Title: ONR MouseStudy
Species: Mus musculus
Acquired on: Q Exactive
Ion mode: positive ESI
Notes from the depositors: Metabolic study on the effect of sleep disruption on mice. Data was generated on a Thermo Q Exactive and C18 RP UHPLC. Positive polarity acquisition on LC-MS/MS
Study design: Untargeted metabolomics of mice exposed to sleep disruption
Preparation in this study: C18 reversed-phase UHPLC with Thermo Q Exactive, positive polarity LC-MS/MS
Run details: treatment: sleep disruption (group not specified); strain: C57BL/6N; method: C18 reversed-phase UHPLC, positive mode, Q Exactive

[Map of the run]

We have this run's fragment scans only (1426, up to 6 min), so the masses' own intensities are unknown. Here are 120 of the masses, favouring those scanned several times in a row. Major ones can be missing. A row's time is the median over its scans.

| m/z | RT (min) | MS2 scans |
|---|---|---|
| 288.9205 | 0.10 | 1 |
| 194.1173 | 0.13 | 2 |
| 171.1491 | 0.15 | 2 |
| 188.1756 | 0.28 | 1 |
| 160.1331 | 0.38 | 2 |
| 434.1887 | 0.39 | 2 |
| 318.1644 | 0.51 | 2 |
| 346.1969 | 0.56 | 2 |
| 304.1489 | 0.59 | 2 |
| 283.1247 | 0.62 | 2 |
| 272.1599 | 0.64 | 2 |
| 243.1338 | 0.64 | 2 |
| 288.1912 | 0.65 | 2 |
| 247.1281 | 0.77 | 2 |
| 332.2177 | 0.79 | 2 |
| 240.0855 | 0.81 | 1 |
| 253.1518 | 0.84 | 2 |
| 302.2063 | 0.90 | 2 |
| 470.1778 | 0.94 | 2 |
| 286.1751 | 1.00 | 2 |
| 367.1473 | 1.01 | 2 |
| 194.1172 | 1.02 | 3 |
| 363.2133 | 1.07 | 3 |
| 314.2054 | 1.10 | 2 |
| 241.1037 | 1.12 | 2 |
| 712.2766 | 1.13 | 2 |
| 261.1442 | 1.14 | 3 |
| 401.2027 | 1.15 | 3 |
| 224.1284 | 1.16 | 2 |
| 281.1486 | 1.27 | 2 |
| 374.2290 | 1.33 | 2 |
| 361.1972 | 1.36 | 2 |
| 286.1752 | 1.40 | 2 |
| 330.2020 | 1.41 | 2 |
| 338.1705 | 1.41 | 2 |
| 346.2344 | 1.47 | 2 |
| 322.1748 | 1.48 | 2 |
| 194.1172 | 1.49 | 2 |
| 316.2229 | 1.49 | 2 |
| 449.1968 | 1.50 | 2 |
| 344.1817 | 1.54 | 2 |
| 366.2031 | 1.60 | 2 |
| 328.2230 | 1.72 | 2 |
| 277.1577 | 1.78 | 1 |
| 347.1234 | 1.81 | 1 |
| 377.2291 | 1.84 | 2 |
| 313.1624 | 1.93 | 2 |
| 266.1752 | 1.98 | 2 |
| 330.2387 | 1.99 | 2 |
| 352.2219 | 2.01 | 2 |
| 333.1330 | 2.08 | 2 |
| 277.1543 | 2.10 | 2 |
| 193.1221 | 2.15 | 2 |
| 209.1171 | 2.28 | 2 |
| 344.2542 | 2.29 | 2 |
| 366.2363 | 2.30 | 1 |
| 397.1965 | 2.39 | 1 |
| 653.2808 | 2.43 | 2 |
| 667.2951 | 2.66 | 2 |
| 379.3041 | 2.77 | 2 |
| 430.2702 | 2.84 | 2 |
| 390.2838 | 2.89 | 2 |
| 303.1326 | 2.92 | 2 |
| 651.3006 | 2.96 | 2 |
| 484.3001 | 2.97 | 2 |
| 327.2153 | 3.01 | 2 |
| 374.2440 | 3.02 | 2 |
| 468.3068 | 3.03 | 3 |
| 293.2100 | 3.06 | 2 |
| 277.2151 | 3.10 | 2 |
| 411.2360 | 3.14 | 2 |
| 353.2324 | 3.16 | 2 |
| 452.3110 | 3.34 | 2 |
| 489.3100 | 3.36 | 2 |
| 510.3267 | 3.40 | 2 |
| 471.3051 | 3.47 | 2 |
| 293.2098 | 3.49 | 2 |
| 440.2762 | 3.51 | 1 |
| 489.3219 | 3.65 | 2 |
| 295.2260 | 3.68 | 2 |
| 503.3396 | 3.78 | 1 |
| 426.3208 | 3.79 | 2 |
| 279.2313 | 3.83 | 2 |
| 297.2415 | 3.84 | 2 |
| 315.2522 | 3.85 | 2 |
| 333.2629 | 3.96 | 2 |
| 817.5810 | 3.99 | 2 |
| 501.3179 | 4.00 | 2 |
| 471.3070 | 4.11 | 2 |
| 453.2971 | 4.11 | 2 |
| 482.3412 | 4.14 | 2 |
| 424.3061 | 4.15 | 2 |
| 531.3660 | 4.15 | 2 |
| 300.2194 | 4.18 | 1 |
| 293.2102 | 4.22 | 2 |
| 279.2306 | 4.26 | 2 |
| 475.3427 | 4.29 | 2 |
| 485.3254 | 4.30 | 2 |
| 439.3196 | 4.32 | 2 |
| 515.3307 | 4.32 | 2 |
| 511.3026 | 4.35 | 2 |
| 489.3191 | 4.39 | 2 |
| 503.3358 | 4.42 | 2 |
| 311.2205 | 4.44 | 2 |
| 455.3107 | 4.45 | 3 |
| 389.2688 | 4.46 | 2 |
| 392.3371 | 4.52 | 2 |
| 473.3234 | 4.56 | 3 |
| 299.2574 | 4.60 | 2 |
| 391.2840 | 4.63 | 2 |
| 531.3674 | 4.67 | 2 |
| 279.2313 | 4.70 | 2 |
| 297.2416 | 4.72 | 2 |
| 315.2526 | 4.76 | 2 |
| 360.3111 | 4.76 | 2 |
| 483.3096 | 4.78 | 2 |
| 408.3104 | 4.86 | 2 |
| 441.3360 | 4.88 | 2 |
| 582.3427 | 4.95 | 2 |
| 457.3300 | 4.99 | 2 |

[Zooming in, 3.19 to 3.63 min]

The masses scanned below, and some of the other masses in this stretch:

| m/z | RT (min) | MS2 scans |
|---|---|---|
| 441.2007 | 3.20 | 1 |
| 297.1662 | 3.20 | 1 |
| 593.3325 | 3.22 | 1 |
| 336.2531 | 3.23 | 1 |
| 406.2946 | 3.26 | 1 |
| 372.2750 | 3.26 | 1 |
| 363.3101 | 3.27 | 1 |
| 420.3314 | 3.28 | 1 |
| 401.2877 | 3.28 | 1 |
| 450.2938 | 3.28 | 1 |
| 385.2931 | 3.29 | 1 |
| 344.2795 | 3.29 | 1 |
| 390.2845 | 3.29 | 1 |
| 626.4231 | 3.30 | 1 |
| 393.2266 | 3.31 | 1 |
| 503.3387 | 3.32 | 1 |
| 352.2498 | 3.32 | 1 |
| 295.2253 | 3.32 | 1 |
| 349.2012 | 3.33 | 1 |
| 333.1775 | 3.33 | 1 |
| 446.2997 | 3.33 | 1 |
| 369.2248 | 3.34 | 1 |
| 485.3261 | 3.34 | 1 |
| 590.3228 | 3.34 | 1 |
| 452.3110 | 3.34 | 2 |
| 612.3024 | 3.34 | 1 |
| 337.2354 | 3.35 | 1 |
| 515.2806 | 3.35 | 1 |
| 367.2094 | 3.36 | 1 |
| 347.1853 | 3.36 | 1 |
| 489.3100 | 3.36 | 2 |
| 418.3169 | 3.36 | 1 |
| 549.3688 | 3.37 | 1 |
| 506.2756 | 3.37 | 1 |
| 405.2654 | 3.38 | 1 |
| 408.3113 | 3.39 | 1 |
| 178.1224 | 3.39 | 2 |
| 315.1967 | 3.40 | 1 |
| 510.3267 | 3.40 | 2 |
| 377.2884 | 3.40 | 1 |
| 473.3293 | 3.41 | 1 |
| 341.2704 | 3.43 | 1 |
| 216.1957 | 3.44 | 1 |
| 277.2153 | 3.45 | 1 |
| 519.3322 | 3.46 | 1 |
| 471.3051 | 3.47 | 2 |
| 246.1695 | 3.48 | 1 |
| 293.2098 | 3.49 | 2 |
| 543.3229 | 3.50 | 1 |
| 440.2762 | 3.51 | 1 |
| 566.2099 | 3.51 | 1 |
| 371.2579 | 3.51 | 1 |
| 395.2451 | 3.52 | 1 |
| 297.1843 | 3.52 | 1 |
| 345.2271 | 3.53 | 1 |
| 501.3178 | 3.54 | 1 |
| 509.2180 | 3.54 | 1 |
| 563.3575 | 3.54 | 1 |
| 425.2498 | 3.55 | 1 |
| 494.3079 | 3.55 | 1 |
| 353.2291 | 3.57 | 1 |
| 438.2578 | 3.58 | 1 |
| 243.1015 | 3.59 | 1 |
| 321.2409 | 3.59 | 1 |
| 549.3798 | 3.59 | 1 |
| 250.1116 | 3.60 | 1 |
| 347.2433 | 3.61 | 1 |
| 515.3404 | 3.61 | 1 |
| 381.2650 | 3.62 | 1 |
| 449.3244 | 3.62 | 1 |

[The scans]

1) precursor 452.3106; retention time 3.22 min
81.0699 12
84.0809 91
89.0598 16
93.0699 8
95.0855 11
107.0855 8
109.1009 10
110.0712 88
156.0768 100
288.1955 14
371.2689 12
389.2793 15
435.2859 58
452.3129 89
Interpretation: Ion formula probably C24H42N3O5+. A better scan would help confirm this.
Peak assignments:
- m/z 81.0699 C6H9+
- m/z 84.0809 C5H10N+
- m/z 93.0699 C7H9+
- m/z 95.0855 C7H11+
- m/z 107.0855 C8H11+
- m/z 109.1009 C8H13+
- m/z 110.0712 C5H8N3+
- m/z 156.0768 C6H10N3O2+
- m/z 288.1955 C18H26NO2+ (loss of C6H16N2O3)
- m/z 371.2689 C23H35N2O2+
- m/z 389.2793 C23H37N2O3+ (loss of CH5NO2)
- m/z 435.2859 C24H39N2O5+ (loss of NH3)
- m/z 452.3129 C24H42N3O5+ precursor

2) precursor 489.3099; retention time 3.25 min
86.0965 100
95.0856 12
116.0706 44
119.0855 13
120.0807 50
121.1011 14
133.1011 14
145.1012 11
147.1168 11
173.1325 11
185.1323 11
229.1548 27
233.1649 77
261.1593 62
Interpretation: Likely formula C26H40N4O5 ([M+H]+, ion C26H41N4O5+). A better scan would help confirm this.
Peak assignments:
- m/z 86.0965 C5H12N+
- m/z 95.0856 C7H11+
- m/z 116.0706 C5H10NO2+
- m/z 119.0855 C9H11+
- m/z 120.0807 C8H10N+
- m/z 145.1012 C11H13+
- m/z 147.1168 C11H15+
- m/z 173.1325 C13H17+
- m/z 185.1323 C14H17+
- m/z 229.1548 C11H21N2O3+
- m/z 233.1649 C14H21N2O+
- m/z 261.1593 C15H21N2O2+

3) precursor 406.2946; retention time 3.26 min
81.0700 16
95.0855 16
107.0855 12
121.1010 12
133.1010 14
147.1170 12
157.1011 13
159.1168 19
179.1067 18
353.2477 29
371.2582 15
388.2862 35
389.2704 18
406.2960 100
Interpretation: Ion formula C24H40NO4+; adduct and structure open. Class: Steroids and steroid derivatives.
Peak assignments:
- m/z 81.0700 C6H9+
- m/z 95.0855 C7H11+
- m/z 107.0855 C8H11+
- m/z 147.1170 C11H15+
- m/z 157.1011 C12H13+
- m/z 159.1168 C12H15+
- m/z 179.1067 C11H15O2+
- m/z 353.2477 C24H33O2+ (loss of 2 H2O + NH3)
- m/z 371.2582 C24H35O3+ (loss of H2O + NH3)
- m/z 388.2862 C24H38NO3+ (loss of H2O)
- m/z 389.2704 C24H37O4+ (loss of NH3)
- m/z 406.2960 C24H40NO4+ precursor

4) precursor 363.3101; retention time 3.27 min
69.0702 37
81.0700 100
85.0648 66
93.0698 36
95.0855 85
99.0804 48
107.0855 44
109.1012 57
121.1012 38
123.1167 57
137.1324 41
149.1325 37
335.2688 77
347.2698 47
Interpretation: Likely formula C20H42O5 ([M+H]+, ion C20H43O5+).
Peak assignments:
- m/z 69.0702 C5H9+
- m/z 81.0700 C6H9+
- m/z 85.0648 C5H9O+
- m/z 93.0698 C7H9+
- m/z 95.0855 C7H11+
- m/z 99.0804 C6H11O+
- m/z 107.0855 C8H11+
- m/z 109.1012 C8H13+
- m/z 123.1167 C9H15+
- m/z 137.1324 C10H17+
- m/z 149.1325 C11H17+

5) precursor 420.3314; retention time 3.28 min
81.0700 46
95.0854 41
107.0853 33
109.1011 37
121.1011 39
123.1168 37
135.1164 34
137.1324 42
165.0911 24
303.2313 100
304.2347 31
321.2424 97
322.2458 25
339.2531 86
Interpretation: Small ions: 137.1324 C10H17+, 135.1164 C10H15+, 123.1168 C9H15+, 109.1011 C8H13+, 107.0853 C8H11+, 95.0854 C7H11+, 81.0700 C6H9+. Formula candidates: C22H46NO6+, score 0.43.

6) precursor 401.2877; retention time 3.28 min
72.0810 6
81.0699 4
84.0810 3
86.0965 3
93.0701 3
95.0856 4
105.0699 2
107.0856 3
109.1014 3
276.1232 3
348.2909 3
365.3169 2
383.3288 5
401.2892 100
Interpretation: Small ions: 109.1014 C8H13+, 107.0856 C8H11+, 105.0699 C8H9+, 95.0856 C7H11+, 93.0701 C7H9+, 86.0965 C5H12N+, 84.0810 C5H10N+, 81.0699 C6H9+, 72.0810 C4H10N+.

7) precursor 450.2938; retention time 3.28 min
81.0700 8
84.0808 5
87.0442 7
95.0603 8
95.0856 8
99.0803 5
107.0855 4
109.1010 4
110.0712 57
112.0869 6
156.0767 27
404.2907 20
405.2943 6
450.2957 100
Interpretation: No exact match. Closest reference: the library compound, CC12CCC(O)CC1CCC1C2C(O)CC2(C)C1CCC2(O)C(CO)NC(Cc1cnc[nH]1)C(=O)O ([M+H]+ 506.3225), shifted by -56.0262 (-C3H4O). So [M+H]+ of C24H39N3O5. The formula is firmer than the structure.
Peak assignments:
- m/z 81.0700 C6H9+
- m/z 95.0603 C5H7N2+
- m/z 95.0856 C7H11+
- m/z 107.0855 C8H11+
- m/z 109.1010 C8H13+
- m/z 110.0712 C5H8N3+
- m/z 112.0869 C5H10N3+
- m/z 156.0767 C6H10N3O2+
- m/z 404.2907 C23H38N3O3+ (loss of CH2O2)
- m/z 450.2957 C24H40N3O5+ precursor

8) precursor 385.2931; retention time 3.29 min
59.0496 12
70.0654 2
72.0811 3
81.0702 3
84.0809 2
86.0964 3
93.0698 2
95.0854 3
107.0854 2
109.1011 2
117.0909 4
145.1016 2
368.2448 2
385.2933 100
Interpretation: Elutes with scan 4, and together they fit one molecule, C20H42O5, as [M+H]+ there and [M+Na]+ here. From this scan alone: Small ions: 145.1016 C11H13+, 109.1011 C8H13+, 107.0854 C8H11+, 95.0854 C7H11+, 93.0698 C7H9+, 86.0964 C5H12N+, 84.0809 C5H10N+, 81.0702 C6H9+, 72.0811 C4H10N+, 70.0654 C4H8N+, 59.0496 C3H7O+.

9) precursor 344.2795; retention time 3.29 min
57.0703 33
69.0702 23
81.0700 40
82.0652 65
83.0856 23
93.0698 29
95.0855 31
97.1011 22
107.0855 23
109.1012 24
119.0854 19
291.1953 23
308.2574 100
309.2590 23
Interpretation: Ion formula C19H38NO4+; adduct and structure open.
Peak assignments:
- m/z 57.0703 C4H9+
- m/z 69.0702 C5H9+
- m/z 81.0700 C6H9+
- m/z 82.0652 C5H8N+
- m/z 83.0856 C6H11+
- m/z 93.0698 C7H9+
- m/z 95.0855 C7H11+
- m/z 97.1011 C7H13+
- m/z 107.0855 C8H11+
- m/z 109.1012 C8H13+
- m/z 119.0854 C9H11+
- m/z 308.2574 C19H34NO2+ (loss of 2 H2O)

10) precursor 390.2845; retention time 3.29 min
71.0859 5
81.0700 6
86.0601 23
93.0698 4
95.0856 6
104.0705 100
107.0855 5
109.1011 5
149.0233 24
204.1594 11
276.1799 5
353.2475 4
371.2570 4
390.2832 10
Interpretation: Ion formula probably C20H40NO6+. The call may need more than this one scan.
Peak assignments:
- m/z 71.0859 C5H11+
- m/z 81.0700 C6H9+
- m/z 95.0856 C7H11+
- m/z 107.0855 C8H11+
- m/z 109.1011 C8H13+
- m/z 149.0233 C8H5O3+
- m/z 204.1594 C10H22NO3+ (loss of C10H18O3)
- m/z 276.1799 C13H26NO5+ (loss of C7H14O)
- m/z 390.2832 C20H40NO6+ precursor

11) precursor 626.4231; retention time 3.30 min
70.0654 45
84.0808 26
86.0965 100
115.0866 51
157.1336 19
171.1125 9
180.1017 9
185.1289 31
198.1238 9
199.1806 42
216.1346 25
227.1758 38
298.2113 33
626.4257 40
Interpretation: Likely formula C30H55N7O7 ([M+H]+, ion C30H56N7O7+). Class: Carboxylic acids and derivatives.
Peak assignments:
- m/z 70.0654 C4H8N+
- m/z 84.0808 C5H10N+
- m/z 86.0965 C5H12N+
- m/z 115.0866 C5H11N2O+
- m/z 157.1336 C8H17N2O+
- m/z 171.1125 C8H15N2O2+
- m/z 180.1017 C10H14NO2+
- m/z 185.1289 C9H17N2O2+
- m/z 198.1238 C9H16N3O2+
- m/z 199.1806 C11H23N2O+
- m/z 216.1346 C9H18N3O3+
- m/z 227.1758 C12H23N2O2+
- m/z 298.2113 C15H28N3O3+
- m/z 626.4257 C30H56N7O7+ precursor

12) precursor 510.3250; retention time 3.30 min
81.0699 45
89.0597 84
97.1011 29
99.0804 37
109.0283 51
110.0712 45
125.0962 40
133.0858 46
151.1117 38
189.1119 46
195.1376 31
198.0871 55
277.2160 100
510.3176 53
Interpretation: Small ions: 97.1011 C7H13+, 89.0597 C4H9O2+, 81.0699 C6H9+.

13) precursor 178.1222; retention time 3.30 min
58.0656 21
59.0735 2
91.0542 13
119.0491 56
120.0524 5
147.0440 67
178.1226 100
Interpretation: Likely formula C11H16NO ([M]+, ion C11H16NO+).
Chance of each structure for C11H16NO [M]+:
- (2-formylphenyl)methyl-trimethylazanium, C[N+](C)(C)Cc1ccccc1C=O (31%)
- trimethyl(phenacyl)azanium, C[N+](C)(C)CC(=O)c1ccccc1 (18%)
- (3-formylphenyl)methyl-trimethylazanium, C[N+](C)(C)Cc1cccc(C=O)c1 (11%)
- something else (40%)
Peak assignments:
- m/z 58.0656 C3H8N+ (loss of C8H8O)
- m/z 91.0542 C7H7+ (loss of C4H9NO)
- m/z 119.0491 C8H7O+ (loss of C3H9N)
- m/z 178.1226 C11H16NO+ precursor

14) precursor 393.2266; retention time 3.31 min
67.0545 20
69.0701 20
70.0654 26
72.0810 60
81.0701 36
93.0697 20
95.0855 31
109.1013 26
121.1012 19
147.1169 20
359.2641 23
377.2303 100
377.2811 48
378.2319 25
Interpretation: Small ions: 147.1169 C11H15+, 109.1013 C8H13+, 95.0855 C7H11+, 93.0697 C7H9+, 81.0701 C6H9+, 72.0810 C4H10N+, 70.0654 C4H8N+, 69.0701 C5H9+, 67.0545 C5H7+.

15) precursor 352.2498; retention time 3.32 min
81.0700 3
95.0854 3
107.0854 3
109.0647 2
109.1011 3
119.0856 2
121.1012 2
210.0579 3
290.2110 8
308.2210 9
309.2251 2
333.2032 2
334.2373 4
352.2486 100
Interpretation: Ion formula probably C20H34NO4+.
Peak assignments:
- m/z 81.0700 C6H9+
- m/z 95.0854 C7H11+
- m/z 107.0854 C8H11+
- m/z 109.0647 C7H9O+
- m/z 109.1011 C8H13+
- m/z 119.0856 C9H11+
- m/z 290.2110 C18H28NO2+ (loss of C2H6O2)
- m/z 308.2210 C18H30NO3+ (loss of C2H4O)
- m/z 334.2373 C20H32NO3+ (loss of H2O)
- m/z 352.2486 C20H34NO4+ precursor

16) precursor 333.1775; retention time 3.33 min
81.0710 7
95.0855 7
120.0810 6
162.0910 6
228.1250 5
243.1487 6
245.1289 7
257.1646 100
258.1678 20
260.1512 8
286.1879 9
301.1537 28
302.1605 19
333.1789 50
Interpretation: Small ions: 120.0810 C8H10N+, 95.0855 C7H11+.

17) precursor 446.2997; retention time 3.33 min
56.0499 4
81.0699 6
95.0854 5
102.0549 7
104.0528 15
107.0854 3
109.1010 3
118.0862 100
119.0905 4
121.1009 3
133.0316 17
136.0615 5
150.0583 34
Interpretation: Small ions: 118.0862 C5H12NO2+, 102.0549 C4H8NO2+, 81.0699 C6H9+.

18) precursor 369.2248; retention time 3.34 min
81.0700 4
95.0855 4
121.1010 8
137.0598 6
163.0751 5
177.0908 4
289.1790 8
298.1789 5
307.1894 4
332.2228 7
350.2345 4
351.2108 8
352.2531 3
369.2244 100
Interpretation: Small ions: 95.0855 C7H11+, 81.0700 C6H9+.

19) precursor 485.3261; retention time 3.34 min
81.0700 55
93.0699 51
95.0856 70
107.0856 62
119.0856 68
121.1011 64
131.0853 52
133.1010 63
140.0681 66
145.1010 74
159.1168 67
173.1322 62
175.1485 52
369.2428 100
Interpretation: Small ions: 173.1322 C13H17+, 159.1168 C12H15+, 145.1010 C11H13+, 131.0853 C10H11+, 119.0856 C9H11+, 107.0856 C8H11+, 95.0856 C7H11+, 93.0699 C7H9+, 81.0700 C6H9+.

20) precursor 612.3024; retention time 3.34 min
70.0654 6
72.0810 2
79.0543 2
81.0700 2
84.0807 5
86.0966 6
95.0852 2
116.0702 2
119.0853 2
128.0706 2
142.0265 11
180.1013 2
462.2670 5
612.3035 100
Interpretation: Small ions: 119.0853 C9H11+, 116.0702 C5H10NO2+, 95.0852 C7H11+, 86.0966 C5H12N+, 84.0807 C5H10N+, 81.0700 C6H9+, 79.0543 C6H7+, 72.0810 C4H10N+, 70.0654 C4H8N+. Formula candidates: C30H46NO12+, score 0.15.

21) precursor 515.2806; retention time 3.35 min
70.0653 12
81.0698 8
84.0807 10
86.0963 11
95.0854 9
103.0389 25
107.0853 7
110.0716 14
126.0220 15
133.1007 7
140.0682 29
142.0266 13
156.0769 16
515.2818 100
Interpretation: Small ions: 107.0853 C8H11+, 103.0389 C4H7O3+, 95.0854 C7H11+, 86.0963 C5H12N+, 84.0807 C5H10N+, 81.0698 C6H9+, 70.0653 C4H8N+.

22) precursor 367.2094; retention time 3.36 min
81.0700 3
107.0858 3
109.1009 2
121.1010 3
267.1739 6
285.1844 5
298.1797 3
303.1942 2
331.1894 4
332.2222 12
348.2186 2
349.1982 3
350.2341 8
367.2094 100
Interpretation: Precursor loses H2O to 349.1982, 2 H2O to 331.1894, CH2O2 + H2O to 303.1942. Small ions: 109.1009 C8H13+, 107.0858 C8H11+, 81.0700 C6H9+.

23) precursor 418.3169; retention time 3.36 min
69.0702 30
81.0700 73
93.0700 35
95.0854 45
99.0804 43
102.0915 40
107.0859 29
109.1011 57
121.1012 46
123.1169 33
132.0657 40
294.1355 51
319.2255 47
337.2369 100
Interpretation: Small ions: 132.0657 C5H10NO3+, 123.1169 C9H15+, 109.1011 C8H13+, 107.0859 C8H11+, 95.0854 C7H11+, 93.0700 C7H9+, 81.0700 C6H9+, 69.0702 C5H9+. Formula candidates: C22H44NO6+, score 0.49.

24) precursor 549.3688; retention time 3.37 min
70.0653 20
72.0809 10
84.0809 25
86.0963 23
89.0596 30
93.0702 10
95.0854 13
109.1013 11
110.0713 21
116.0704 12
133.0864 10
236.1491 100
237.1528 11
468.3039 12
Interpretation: Small ions: 116.0704 C5H10NO2+, 109.1013 C8H13+, 95.0854 C7H11+, 93.0702 C7H9+, 89.0596 C4H9O2+, 86.0963 C5H12N+, 84.0809 C5H10N+, 72.0809 C4H10N+, 70.0653 C4H8N+.

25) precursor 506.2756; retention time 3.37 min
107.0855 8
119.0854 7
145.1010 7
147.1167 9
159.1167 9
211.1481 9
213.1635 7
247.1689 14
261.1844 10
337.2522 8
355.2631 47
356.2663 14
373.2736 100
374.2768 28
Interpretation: Small ions: 159.1167 C12H15+, 147.1167 C11H15+, 145.1010 C11H13+, 119.0854 C9H11+, 107.0855 C8H11+.

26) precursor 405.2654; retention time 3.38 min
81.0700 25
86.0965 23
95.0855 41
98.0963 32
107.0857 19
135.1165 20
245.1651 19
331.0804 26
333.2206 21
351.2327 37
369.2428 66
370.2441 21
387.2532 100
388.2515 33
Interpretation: Precursor loses 2 H2O to 369.2428, 3 H2O to 351.2327. Small ions: 135.1165 C10H15+, 107.0857 C8H11+, 98.0963 C6H12N+, 95.0855 C7H11+, 86.0965 C5H12N+, 81.0700 C6H9+. Formula candidates: C23H38N2O2P+, score 0.10.

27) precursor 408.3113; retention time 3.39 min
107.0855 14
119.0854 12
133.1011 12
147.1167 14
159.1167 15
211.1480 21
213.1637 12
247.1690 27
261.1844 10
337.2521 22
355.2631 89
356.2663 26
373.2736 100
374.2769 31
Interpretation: Tentatively 7alpha-hydroxy-3-oxo-5beta-cholan-24-oate, CC(CCC(=O)O)C1CCC2C3C(O)CC4CC(=O)CCC4(C)C3CCC12C or a related isomer (C24H38O4, [M+NH4]+). Class: Steroids and steroid derivatives. A better scan would help confirm this.
Peak assignments:
- m/z 107.0855 C8H11+
- m/z 119.0854 C9H11+
- m/z 147.1167 C11H15+
- m/z 159.1167 C12H15+
- m/z 211.1480 C16H19+
- m/z 213.1637 C16H21+
- m/z 247.1690 C16H23O2+ (loss of C8H19NO2)
- m/z 261.1844 C17H25O2+ (loss of C7H17NO2)
- m/z 337.2521 C24H33O+
- m/z 355.2631 C24H35O2+ (loss of 2 H2O + NH3)
- m/z 373.2736 C24H37O3+ (loss of H2O + NH3)

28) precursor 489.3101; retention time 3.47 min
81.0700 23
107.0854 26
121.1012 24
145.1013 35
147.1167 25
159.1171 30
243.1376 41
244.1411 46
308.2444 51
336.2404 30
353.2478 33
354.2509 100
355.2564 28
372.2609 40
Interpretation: Small ions: 159.1171 C12H15+, 147.1167 C11H15+, 145.1013 C11H13+, 107.0854 C8H11+, 81.0700 C6H9+.

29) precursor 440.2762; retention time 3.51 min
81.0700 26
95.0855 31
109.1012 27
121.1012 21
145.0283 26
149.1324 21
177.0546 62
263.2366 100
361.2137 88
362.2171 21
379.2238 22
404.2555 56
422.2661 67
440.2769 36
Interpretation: Ion formula probably C20H43NO7P+.
Peak assignments:
- m/z 81.0700 C6H9+
- m/z 95.0855 C7H11+
- m/z 109.1012 C8H13+
- m/z 145.0283 C9H5O2+
- m/z 149.1324 C11H17+
- m/z 177.0546 C10H9O3+
- m/z 263.2366 C18H31O+
- m/z 361.2137 C18H34O5P+
- m/z 379.2238 C18H36O6P+ (loss of C2H7NO)
- m/z 404.2555 C20H39NO5P+ (loss of 2 H2O)
- m/z 422.2661 C20H41NO6P+ (loss of H2O)
- m/z 440.2769 C20H43NO7P+ precursor

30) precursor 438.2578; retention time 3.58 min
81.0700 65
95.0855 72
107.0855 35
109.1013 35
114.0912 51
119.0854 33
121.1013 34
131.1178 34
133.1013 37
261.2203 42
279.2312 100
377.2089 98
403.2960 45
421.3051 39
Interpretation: Small ions: 119.0854 C9H11+, 109.1013 C8H13+, 107.0855 C8H11+, 95.0855 C7H11+, 81.0700 C6H9+.

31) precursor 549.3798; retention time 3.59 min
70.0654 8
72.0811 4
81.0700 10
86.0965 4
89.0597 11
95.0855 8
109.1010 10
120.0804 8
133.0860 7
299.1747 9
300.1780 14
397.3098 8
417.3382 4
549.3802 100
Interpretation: Precursor loses C5H8O4 to 417.3382. Small ions: 120.0804 C8H10N+, 109.1010 C8H13+, 95.0855 C7H11+, 89.0597 C4H9O2+, 86.0965 C5H12N+, 81.0700 C6H9+, 72.0811 C4H10N+, 70.0654 C4H8N+.

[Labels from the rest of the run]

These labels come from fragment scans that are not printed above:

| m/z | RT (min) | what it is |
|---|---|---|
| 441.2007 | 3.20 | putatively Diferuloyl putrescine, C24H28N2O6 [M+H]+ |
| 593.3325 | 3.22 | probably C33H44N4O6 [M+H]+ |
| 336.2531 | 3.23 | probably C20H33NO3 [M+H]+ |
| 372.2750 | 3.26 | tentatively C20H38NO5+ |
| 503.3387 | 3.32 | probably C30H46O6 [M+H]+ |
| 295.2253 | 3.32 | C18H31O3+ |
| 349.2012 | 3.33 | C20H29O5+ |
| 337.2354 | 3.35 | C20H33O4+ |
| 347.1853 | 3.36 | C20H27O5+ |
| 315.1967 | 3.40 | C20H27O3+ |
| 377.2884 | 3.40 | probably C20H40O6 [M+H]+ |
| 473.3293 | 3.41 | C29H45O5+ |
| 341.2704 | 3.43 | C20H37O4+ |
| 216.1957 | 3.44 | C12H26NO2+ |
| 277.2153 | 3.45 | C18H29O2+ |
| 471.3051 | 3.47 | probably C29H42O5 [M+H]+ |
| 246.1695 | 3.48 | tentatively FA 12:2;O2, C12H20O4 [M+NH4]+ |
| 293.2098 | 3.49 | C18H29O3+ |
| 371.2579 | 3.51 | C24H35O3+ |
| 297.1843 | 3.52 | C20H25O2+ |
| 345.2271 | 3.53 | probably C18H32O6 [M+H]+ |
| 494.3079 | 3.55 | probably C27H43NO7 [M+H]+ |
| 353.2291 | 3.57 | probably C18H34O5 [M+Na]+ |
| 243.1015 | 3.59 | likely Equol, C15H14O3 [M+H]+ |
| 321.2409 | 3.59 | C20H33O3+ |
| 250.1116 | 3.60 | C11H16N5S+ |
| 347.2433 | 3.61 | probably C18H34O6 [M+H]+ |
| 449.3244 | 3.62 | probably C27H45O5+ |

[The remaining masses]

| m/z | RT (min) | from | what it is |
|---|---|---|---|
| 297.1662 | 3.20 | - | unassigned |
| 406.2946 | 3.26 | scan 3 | C24H40NO4+ |
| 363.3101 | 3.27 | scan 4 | probably C20H42O5 [M+H]+ |
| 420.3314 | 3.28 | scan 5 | unassigned |
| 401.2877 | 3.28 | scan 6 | unassigned |
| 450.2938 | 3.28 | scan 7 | probably C24H39N3O5 [M+H]+ |
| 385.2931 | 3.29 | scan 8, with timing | probably [M+Na]+ of the molecule that gives 363.3101 (C20H42O5) |
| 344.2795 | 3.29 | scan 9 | C19H38NO4+ |
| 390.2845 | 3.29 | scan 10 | tentatively C20H40NO6+ |
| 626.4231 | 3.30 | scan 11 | probably C30H55N7O7 [M+H]+ |
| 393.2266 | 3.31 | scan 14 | unassigned |
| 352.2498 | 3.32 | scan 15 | tentatively C20H34NO4+ |
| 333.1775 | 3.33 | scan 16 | unassigned |
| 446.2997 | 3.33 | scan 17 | unassigned |
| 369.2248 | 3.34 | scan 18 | unassigned |
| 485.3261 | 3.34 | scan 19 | unassigned |
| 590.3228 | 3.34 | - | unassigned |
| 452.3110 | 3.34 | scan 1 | tentatively C24H42N3O5+ |
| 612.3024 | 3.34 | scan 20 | unassigned |
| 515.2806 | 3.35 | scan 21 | unassigned |
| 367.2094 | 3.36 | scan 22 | unassigned |
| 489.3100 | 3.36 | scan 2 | probably C26H40N4O5 [M+H]+ |
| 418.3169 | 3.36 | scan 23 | unassigned |
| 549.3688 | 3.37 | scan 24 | unassigned |
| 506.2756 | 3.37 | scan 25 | unassigned |
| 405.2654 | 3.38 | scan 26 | unassigned |
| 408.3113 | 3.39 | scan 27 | tentatively 7alpha-hydroxy-3-oxo-5beta-cholan-24-oate or an isomer, C24H38O4 [M+NH4]+ |
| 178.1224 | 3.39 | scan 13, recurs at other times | probably C11H16NO [M]+ (perhaps background, or a peak's tail) |
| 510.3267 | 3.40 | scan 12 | unassigned |
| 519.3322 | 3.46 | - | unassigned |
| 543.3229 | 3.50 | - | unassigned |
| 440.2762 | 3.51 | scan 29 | tentatively C20H43NO7P+ |
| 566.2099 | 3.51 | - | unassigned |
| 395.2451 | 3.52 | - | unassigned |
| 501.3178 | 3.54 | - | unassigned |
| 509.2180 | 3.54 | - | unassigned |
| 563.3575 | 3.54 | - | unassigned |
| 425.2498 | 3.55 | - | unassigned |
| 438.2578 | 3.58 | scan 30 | unassigned |
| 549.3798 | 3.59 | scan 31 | unassigned |
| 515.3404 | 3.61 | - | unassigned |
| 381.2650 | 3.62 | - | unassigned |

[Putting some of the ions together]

- At 3.27 min, 2 masses probably come from one molecule, C20H42O5: 363.3101 [M+H]+ and 385.2931 [M+Na]+.